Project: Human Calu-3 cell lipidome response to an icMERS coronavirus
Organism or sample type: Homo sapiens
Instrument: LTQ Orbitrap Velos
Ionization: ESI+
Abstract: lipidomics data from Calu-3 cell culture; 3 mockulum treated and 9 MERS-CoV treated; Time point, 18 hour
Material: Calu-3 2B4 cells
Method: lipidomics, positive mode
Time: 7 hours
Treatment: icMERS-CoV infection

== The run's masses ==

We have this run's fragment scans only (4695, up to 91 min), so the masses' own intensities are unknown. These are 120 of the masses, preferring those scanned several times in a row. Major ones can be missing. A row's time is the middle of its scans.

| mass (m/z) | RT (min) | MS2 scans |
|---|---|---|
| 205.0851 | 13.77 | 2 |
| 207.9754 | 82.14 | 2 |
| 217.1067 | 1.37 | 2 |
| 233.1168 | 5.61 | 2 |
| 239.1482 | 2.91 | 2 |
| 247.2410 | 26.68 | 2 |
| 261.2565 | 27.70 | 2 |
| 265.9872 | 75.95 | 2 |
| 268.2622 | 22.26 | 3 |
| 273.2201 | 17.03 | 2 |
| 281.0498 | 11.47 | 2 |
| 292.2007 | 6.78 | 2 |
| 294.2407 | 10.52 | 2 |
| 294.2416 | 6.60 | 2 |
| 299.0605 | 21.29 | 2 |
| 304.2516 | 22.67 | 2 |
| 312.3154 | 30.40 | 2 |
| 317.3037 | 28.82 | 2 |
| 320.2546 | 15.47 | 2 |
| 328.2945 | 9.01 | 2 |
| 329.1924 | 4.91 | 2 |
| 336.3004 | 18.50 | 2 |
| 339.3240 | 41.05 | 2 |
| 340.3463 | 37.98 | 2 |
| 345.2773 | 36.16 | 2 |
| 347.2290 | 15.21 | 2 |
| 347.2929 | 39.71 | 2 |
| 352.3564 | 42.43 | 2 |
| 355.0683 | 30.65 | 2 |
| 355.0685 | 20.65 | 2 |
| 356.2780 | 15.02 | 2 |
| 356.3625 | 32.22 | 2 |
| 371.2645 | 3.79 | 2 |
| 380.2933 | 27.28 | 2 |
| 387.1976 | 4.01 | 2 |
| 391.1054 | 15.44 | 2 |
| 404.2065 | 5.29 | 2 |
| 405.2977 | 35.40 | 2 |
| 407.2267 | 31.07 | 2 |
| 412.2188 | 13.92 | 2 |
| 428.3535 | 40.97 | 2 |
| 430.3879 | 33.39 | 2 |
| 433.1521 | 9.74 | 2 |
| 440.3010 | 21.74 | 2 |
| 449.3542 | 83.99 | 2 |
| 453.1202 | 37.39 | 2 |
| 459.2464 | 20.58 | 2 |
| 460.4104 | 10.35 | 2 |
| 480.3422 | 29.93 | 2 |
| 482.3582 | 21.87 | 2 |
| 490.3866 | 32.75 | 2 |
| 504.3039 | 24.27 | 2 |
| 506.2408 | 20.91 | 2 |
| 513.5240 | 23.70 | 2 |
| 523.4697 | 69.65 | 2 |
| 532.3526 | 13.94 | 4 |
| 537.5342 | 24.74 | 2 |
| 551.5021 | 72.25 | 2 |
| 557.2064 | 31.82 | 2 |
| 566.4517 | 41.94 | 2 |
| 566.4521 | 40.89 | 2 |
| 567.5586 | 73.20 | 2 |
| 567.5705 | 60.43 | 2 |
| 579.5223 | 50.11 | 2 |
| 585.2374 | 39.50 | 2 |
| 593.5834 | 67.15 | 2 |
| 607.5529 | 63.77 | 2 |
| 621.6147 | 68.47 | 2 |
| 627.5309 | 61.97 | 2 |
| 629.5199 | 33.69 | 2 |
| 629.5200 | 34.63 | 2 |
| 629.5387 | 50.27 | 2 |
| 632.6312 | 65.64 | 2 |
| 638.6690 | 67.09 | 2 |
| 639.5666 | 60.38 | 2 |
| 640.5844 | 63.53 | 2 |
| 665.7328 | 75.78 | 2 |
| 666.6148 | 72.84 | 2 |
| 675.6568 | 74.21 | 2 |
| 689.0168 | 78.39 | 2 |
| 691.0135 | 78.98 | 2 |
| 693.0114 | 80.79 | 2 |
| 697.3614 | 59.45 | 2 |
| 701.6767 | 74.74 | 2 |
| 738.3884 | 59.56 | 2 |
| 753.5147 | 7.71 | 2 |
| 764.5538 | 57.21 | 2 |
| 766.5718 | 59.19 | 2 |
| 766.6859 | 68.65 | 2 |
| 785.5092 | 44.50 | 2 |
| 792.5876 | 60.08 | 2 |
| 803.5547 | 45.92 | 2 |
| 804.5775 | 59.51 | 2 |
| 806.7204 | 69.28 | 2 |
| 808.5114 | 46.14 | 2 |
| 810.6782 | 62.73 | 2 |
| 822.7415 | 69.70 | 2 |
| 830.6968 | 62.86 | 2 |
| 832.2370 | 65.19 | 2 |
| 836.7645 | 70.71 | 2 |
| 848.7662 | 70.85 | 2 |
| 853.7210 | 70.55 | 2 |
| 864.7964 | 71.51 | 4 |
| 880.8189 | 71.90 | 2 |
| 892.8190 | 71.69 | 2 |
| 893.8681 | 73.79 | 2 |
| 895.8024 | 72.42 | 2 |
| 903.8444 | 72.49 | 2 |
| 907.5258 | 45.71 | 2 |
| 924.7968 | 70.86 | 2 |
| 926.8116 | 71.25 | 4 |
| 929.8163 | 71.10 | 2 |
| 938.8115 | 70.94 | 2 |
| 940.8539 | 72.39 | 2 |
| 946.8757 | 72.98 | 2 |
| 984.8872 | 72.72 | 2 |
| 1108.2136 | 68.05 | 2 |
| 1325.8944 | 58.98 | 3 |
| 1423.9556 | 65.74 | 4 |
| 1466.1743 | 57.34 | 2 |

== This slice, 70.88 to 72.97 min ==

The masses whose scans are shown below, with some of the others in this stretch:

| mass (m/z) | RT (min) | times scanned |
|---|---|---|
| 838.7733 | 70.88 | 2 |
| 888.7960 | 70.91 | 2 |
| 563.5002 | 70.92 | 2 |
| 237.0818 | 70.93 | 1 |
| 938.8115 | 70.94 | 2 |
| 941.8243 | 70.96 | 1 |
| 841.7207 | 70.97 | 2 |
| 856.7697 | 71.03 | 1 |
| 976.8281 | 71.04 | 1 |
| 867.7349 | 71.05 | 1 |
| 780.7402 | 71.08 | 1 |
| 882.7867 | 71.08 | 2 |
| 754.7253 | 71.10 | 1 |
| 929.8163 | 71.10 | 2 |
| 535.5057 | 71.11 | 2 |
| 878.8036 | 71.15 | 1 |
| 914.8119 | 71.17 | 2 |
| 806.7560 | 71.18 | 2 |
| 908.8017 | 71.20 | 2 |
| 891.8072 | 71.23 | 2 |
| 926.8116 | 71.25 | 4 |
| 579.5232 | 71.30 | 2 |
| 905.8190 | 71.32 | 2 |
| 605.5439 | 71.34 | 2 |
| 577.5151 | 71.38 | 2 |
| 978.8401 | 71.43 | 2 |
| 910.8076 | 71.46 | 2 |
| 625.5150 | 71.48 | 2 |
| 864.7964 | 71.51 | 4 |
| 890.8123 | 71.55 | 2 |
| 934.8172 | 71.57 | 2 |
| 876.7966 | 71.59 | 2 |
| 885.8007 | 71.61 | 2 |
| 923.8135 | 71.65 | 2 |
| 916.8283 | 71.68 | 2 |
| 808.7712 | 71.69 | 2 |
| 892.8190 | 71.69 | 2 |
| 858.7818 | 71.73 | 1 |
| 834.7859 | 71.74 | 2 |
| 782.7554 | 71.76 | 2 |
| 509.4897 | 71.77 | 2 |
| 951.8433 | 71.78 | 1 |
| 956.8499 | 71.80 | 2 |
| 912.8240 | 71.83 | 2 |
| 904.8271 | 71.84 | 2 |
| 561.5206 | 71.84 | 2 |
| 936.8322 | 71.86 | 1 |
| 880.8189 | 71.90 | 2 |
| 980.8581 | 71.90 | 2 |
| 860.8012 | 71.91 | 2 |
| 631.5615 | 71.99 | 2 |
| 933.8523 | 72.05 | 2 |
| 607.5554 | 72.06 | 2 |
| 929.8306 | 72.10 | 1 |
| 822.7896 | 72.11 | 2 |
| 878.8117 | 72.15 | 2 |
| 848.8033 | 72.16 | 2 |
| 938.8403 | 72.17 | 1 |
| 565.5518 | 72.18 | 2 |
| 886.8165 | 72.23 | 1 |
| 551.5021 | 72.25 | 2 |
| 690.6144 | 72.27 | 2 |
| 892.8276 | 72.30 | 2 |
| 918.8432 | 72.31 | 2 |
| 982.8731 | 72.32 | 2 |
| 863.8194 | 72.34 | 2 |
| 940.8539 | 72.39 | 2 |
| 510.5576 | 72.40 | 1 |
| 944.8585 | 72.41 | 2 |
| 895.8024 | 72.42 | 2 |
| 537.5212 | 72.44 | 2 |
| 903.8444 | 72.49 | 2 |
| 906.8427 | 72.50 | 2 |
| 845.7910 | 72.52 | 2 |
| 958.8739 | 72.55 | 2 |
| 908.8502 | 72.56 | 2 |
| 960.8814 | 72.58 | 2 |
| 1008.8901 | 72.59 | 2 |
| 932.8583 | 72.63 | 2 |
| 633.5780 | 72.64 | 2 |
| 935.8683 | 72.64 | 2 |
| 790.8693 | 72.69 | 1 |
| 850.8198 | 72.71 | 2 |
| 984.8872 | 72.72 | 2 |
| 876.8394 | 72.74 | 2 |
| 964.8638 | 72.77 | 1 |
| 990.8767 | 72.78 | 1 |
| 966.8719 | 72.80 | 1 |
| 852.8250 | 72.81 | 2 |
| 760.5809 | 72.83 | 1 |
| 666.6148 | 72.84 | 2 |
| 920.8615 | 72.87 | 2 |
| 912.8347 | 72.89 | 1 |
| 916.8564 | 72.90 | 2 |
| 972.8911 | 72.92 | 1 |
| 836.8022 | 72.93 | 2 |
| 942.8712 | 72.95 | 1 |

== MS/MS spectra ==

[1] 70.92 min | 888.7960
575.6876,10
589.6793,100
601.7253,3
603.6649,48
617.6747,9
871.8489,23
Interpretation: Tentative composition C56H106NO6+. A better scan would help confirm this. Some main peaks are unassigned, so the spectrum may be mixed.

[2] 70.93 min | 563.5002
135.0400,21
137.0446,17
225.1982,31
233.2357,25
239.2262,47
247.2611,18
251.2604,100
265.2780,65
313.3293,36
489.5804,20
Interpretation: Composition C36H67O4+; not identified further. A better scan would help confirm this.

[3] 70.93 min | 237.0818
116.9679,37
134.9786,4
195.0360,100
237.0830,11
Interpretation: Reads as inorganic or metal-containing ion. Estimated probability 0.93.

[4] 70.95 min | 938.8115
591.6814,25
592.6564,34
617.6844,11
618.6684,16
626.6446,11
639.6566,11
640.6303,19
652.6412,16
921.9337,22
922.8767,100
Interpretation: Tentative composition C60H108NO6+.

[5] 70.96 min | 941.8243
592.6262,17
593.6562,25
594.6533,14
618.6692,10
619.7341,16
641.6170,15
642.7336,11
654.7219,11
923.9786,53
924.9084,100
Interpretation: Tentative composition C59H109N2O6+. This ion alone may not settle the call.

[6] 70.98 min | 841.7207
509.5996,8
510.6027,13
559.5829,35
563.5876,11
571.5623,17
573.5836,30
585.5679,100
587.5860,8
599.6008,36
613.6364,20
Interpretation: Composition C52H98NaO6+; not identified further. A better scan would help confirm this.

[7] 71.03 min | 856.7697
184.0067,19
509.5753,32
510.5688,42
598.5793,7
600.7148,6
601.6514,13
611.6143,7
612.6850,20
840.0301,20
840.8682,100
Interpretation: Tentative composition C55H102NO5+. A better scan would help confirm this. Some main peaks are unassigned, so the spectrum may be mixed.

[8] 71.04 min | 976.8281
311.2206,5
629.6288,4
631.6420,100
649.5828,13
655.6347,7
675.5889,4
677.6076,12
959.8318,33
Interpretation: Tentative composition C63H110NO6+.

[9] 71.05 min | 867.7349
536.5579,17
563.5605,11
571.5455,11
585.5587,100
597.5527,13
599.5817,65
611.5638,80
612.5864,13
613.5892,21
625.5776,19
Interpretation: Tentative composition C54H100NaO6+. A better scan would help confirm this.

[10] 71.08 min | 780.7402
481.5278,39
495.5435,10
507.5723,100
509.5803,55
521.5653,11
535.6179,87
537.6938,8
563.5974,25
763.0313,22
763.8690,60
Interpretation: Tentative composition C49H98NO5+. Estimated probability 0.73.
Peak assignments:
535.6179 C38H79+
521.5653 C36H73O+

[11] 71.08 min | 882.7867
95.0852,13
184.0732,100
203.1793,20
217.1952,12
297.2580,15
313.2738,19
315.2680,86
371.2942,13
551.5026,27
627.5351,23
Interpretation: Small ions: 95.0852 C7H11+.

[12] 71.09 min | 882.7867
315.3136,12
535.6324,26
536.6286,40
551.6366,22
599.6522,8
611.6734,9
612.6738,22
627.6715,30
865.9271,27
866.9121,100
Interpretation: Tentative composition C57H104NO5+. A better scan would help confirm this. Some main peaks are unassigned, so the spectrum may be mixed.

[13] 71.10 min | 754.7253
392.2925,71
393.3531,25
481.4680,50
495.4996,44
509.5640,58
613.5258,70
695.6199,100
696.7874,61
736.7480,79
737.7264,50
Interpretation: Tentative composition C47H96NO5+.

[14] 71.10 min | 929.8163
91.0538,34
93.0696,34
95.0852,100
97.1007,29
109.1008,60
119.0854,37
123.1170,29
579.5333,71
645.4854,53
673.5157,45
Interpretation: Small ions: 123.1170 C9H15+, 119.0854 C9H11+, 109.1008 C8H13+, 97.1007 C7H13+, 95.0852 C7H11+, 93.0696 C7H9+, 91.0538 C7H7+. Commonly read as 91.0538 (benzyl or tropylium), though other structures fit.

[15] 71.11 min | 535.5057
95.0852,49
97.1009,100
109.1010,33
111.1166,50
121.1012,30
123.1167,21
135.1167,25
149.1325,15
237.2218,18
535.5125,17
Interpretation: Tentative composition C35H67O3+. Estimated probability 0.58.
Peak assignments:
535.5125 C35H67O3+ precursor
237.2218 C16H29O+
149.1325 C11H17+
135.1167 C10H15+
123.1167 C9H15+
121.1012 C9H13+
111.1166 C8H15+
109.1010 C8H13+
97.1009 C7H13+
95.0852 C7H11+

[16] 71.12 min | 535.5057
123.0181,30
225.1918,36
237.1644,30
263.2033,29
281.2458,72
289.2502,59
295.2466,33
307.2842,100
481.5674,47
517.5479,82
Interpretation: Not annotated.

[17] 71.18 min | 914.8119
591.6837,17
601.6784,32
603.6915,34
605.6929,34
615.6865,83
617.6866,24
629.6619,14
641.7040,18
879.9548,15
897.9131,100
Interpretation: Tentative composition C58H108NO6+.

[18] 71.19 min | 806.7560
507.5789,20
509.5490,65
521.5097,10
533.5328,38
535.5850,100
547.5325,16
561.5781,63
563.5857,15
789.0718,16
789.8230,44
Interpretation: Tentative composition C51H100NO5+. A better scan would help confirm this.

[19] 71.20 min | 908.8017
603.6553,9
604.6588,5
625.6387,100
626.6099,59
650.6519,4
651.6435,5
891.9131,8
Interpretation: Tentative composition C59H106NO5+. This ion alone may not settle the call. Estimated probability 0.78.
Peak assignments:
651.6435 C46H83O+
626.6099 C39H80NO4+

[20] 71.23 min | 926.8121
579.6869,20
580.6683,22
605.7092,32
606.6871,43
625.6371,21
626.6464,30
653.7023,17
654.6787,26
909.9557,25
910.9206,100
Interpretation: Composition C59H108NO6+; not identified further. A better scan would help confirm this.

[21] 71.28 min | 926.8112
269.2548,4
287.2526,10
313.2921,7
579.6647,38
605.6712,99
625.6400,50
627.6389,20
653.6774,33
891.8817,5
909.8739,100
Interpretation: Tentative composition C59H108NO6+.

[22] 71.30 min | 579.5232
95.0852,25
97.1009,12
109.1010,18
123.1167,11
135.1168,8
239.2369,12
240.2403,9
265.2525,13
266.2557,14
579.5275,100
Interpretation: Small ions: 135.1168 C10H15+, 123.1167 C9H15+, 109.1010 C8H13+, 97.1009 C7H13+, 95.0852 C7H11+.

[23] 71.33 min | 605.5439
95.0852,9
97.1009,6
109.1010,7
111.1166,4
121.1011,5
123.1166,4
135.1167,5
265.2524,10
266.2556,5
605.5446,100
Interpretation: Small ions: 135.1167 C10H15+, 123.1166 C9H15+, 121.1011 C9H13+, 111.1166 C8H15+, 109.1010 C8H13+, 97.1009 C7H13+, 95.0852 C7H11+.

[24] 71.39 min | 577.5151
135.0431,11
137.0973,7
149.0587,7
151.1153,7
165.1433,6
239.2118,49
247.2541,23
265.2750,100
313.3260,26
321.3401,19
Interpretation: Composition C37H69O4+; not identified further. A better scan would help confirm this.

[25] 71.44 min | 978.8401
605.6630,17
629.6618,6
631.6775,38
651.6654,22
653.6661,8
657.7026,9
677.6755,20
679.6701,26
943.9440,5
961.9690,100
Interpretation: Tentative composition C63H112NO6+. A better scan would help confirm this.

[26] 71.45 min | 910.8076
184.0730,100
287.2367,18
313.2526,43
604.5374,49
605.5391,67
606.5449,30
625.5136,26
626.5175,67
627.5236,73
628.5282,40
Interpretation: No annotation.

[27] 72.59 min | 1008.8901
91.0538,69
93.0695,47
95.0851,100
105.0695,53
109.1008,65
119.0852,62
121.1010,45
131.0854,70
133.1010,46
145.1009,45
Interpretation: Likely formula C65H114O6 ([M+NH4]+, ion C65H118NO6+). Estimated probability 0.99. Likely class: Glycerolipids.
Peak assignments:
145.1009 C11H13+
133.1010 C10H13+
131.0854 C10H11+
121.1010 C9H13+
119.0852 C9H11+
109.1008 C8H13+
105.0695 C8H9+
95.0851 C7H11+
93.0695 C7H9+
91.0538 C7H7+

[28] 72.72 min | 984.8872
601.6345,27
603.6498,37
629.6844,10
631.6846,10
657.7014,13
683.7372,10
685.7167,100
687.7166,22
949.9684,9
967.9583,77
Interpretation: Composition C63H118NO6+; not identified further. A better scan would help confirm this.

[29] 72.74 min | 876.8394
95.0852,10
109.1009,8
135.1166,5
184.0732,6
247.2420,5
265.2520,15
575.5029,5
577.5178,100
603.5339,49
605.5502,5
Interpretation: Small ions: 135.1166 C10H15+, 109.1009 C8H13+, 95.0852 C7H11+.

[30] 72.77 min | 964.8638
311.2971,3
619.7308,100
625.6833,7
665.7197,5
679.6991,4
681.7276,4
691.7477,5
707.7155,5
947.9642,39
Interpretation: Tentative composition C63H114NO5+. A better scan would help confirm this.

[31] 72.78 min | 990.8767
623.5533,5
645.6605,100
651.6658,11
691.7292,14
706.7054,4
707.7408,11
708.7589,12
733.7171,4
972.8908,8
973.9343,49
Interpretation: Tentative composition C65H116NO5+. A better scan would help confirm this.

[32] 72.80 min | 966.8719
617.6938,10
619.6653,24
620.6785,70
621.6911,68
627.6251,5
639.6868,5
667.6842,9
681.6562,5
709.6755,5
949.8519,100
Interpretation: Tentative composition C63H114NO5+. The selected precursor is its M+2 isotope peak.

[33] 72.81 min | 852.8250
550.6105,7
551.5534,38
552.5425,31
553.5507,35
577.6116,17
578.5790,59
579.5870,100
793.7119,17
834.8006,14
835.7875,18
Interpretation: Tentative composition C54H108NO5+. The selected precursor is its M+2 isotope peak.

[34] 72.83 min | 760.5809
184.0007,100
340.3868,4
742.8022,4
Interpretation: Probably PC 34:1, C42H82NO8P, as [M+H]+. Estimated probability 0.79.
Peak assignments:
184.0007 C3H7NO6P+

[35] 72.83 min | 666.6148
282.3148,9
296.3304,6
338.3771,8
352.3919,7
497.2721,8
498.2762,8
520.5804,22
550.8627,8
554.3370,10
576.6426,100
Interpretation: Tentative composition C45H80NO2+. A better scan would help confirm this.

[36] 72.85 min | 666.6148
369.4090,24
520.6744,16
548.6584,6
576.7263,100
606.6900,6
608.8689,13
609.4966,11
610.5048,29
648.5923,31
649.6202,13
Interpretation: Reads as inorganic or metal-containing ion. Estimated probability 0.65.

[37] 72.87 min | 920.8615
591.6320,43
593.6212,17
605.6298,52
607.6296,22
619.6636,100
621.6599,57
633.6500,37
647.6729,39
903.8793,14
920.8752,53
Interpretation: Tentative composition C58H114NO6+. A better scan would help confirm this.

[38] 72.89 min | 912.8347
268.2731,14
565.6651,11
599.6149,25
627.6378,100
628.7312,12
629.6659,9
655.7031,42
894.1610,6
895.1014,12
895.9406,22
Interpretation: Tentative composition C57H111NNaO5+. This ion alone may not settle the call.

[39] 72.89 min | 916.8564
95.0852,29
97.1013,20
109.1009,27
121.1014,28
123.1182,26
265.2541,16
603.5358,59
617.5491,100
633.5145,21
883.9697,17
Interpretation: Tentative composition C59H112NO5+.

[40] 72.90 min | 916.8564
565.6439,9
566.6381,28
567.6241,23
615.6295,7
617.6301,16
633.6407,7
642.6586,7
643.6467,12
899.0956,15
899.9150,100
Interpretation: Tentative composition C59H112NO5+. The selected precursor is its M+2 isotope peak.

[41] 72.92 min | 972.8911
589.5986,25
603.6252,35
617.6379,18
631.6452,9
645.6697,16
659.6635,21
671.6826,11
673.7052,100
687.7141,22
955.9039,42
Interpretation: Tentative composition C62H118NO6+.

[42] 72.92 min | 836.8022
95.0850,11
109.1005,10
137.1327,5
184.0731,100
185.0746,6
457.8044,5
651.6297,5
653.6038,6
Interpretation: Small ions: 109.1005 C8H13+, 95.0850 C7H11+.

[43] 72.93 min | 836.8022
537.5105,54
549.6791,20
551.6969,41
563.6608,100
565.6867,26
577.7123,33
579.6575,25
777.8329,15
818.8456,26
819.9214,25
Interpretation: Composition C53H106NO5+; not identified further. A better scan would help confirm this.

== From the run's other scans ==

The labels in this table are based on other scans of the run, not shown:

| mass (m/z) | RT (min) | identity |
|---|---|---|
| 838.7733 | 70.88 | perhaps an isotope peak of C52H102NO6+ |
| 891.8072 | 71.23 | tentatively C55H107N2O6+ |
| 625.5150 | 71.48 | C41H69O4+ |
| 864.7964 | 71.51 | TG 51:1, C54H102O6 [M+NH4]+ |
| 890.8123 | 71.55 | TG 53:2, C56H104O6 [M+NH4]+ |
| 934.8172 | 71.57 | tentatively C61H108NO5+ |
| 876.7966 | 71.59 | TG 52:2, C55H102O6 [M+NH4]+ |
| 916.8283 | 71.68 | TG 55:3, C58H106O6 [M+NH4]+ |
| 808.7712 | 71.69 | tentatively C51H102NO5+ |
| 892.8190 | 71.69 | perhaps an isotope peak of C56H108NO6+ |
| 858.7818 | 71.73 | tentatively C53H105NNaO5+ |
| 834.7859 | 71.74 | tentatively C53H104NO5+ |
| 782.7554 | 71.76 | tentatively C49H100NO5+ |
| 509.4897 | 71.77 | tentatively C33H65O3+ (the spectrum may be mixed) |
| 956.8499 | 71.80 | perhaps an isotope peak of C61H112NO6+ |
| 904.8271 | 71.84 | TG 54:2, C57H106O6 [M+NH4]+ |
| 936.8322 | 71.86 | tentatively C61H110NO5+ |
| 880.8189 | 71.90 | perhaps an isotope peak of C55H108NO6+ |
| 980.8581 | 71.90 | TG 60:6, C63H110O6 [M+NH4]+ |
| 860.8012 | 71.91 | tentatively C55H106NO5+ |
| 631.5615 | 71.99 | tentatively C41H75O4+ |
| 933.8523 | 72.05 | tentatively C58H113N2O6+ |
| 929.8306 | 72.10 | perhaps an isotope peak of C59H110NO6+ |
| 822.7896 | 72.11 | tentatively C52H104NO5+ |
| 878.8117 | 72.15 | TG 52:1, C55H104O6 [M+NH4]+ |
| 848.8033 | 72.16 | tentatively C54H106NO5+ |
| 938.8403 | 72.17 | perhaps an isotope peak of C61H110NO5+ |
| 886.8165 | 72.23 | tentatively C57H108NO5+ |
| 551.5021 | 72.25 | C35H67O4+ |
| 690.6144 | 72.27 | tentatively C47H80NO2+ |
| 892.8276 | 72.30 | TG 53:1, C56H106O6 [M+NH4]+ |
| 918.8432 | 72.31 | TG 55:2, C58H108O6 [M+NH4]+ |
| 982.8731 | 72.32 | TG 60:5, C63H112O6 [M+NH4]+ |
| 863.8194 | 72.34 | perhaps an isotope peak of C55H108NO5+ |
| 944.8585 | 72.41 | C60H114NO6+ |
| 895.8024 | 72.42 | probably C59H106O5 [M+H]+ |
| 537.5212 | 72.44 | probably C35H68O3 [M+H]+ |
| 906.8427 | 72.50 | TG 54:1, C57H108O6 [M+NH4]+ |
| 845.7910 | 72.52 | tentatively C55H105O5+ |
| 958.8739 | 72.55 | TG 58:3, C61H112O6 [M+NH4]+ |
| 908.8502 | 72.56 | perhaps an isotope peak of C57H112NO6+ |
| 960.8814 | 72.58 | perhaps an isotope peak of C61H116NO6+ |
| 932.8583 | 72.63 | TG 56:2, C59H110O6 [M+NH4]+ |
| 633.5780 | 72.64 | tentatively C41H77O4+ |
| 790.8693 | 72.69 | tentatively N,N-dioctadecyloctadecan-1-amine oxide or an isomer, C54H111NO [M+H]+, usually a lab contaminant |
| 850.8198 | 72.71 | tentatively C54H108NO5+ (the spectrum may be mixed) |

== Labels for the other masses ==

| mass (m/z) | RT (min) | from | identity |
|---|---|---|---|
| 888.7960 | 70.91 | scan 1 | tentatively C56H106NO6+ (the spectrum may be mixed) |
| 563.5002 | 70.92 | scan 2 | probably C36H67O4+ |
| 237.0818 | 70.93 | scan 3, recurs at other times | probably an inorganic or metal-containing ion (perhaps background, or a peak's tail) |
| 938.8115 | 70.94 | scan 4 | tentatively C60H108NO6+ |
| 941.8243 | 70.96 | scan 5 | tentatively C59H109N2O6+ |
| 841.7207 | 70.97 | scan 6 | probably C52H98NaO6+ |
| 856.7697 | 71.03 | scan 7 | tentatively C55H102NO5+ (the spectrum may be mixed) |
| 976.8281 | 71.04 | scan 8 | tentatively C63H110NO6+ |
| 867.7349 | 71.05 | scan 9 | tentatively C54H100NaO6+ |
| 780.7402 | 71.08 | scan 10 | tentatively C49H98NO5+ |
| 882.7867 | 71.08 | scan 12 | tentatively C57H104NO5+ (the spectrum may be mixed) |
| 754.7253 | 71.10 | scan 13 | tentatively C47H96NO5+ |
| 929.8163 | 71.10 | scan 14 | unassigned |
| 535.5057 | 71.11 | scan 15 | tentatively C35H67O3+ |
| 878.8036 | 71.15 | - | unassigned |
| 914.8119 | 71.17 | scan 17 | tentatively C58H108NO6+ |
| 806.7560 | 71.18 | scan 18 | tentatively C51H100NO5+ |
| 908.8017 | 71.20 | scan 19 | tentatively C59H106NO5+ |
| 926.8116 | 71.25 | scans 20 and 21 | probably C59H108NO6+ |
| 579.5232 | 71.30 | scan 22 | unassigned |
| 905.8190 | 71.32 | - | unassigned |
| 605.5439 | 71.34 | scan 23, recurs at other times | unassigned (perhaps background, or a peak's tail) |
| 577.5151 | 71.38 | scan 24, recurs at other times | probably C37H69O4+ (perhaps background, or a peak's tail) |
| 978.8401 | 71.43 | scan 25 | tentatively C63H112NO6+ |
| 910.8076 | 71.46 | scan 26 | unassigned |
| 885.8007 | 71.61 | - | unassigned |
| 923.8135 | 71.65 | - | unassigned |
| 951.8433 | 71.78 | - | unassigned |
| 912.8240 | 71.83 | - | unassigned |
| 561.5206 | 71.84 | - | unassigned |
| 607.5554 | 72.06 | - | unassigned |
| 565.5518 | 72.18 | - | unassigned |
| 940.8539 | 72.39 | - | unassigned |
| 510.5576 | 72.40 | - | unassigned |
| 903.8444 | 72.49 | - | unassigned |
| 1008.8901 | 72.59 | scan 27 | probably C65H114O6 [M+NH4]+ |
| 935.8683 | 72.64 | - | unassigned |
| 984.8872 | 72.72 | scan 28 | probably C63H118NO6+ |
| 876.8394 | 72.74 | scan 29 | unassigned |
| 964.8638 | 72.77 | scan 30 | tentatively C63H114NO5+ |
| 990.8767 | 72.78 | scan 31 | tentatively C65H116NO5+ |
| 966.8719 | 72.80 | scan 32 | perhaps an isotope peak of C63H114NO5+ |
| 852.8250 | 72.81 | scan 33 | perhaps an isotope peak of C54H108NO5+ |
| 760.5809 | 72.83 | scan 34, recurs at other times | likely PC 34:1, C42H82NO8P [M+H]+ (perhaps background, or a peak's tail) |
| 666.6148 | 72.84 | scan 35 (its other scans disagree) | tentatively C45H80NO2+ |
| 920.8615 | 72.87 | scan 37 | tentatively C58H114NO6+ |
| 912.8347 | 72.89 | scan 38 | tentatively C57H111NNaO5+ |
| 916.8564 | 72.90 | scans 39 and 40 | perhaps an isotope peak of C59H112NO5+ |
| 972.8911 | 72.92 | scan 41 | tentatively C62H118NO6+ |
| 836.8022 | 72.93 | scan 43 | probably C53H106NO5+ |
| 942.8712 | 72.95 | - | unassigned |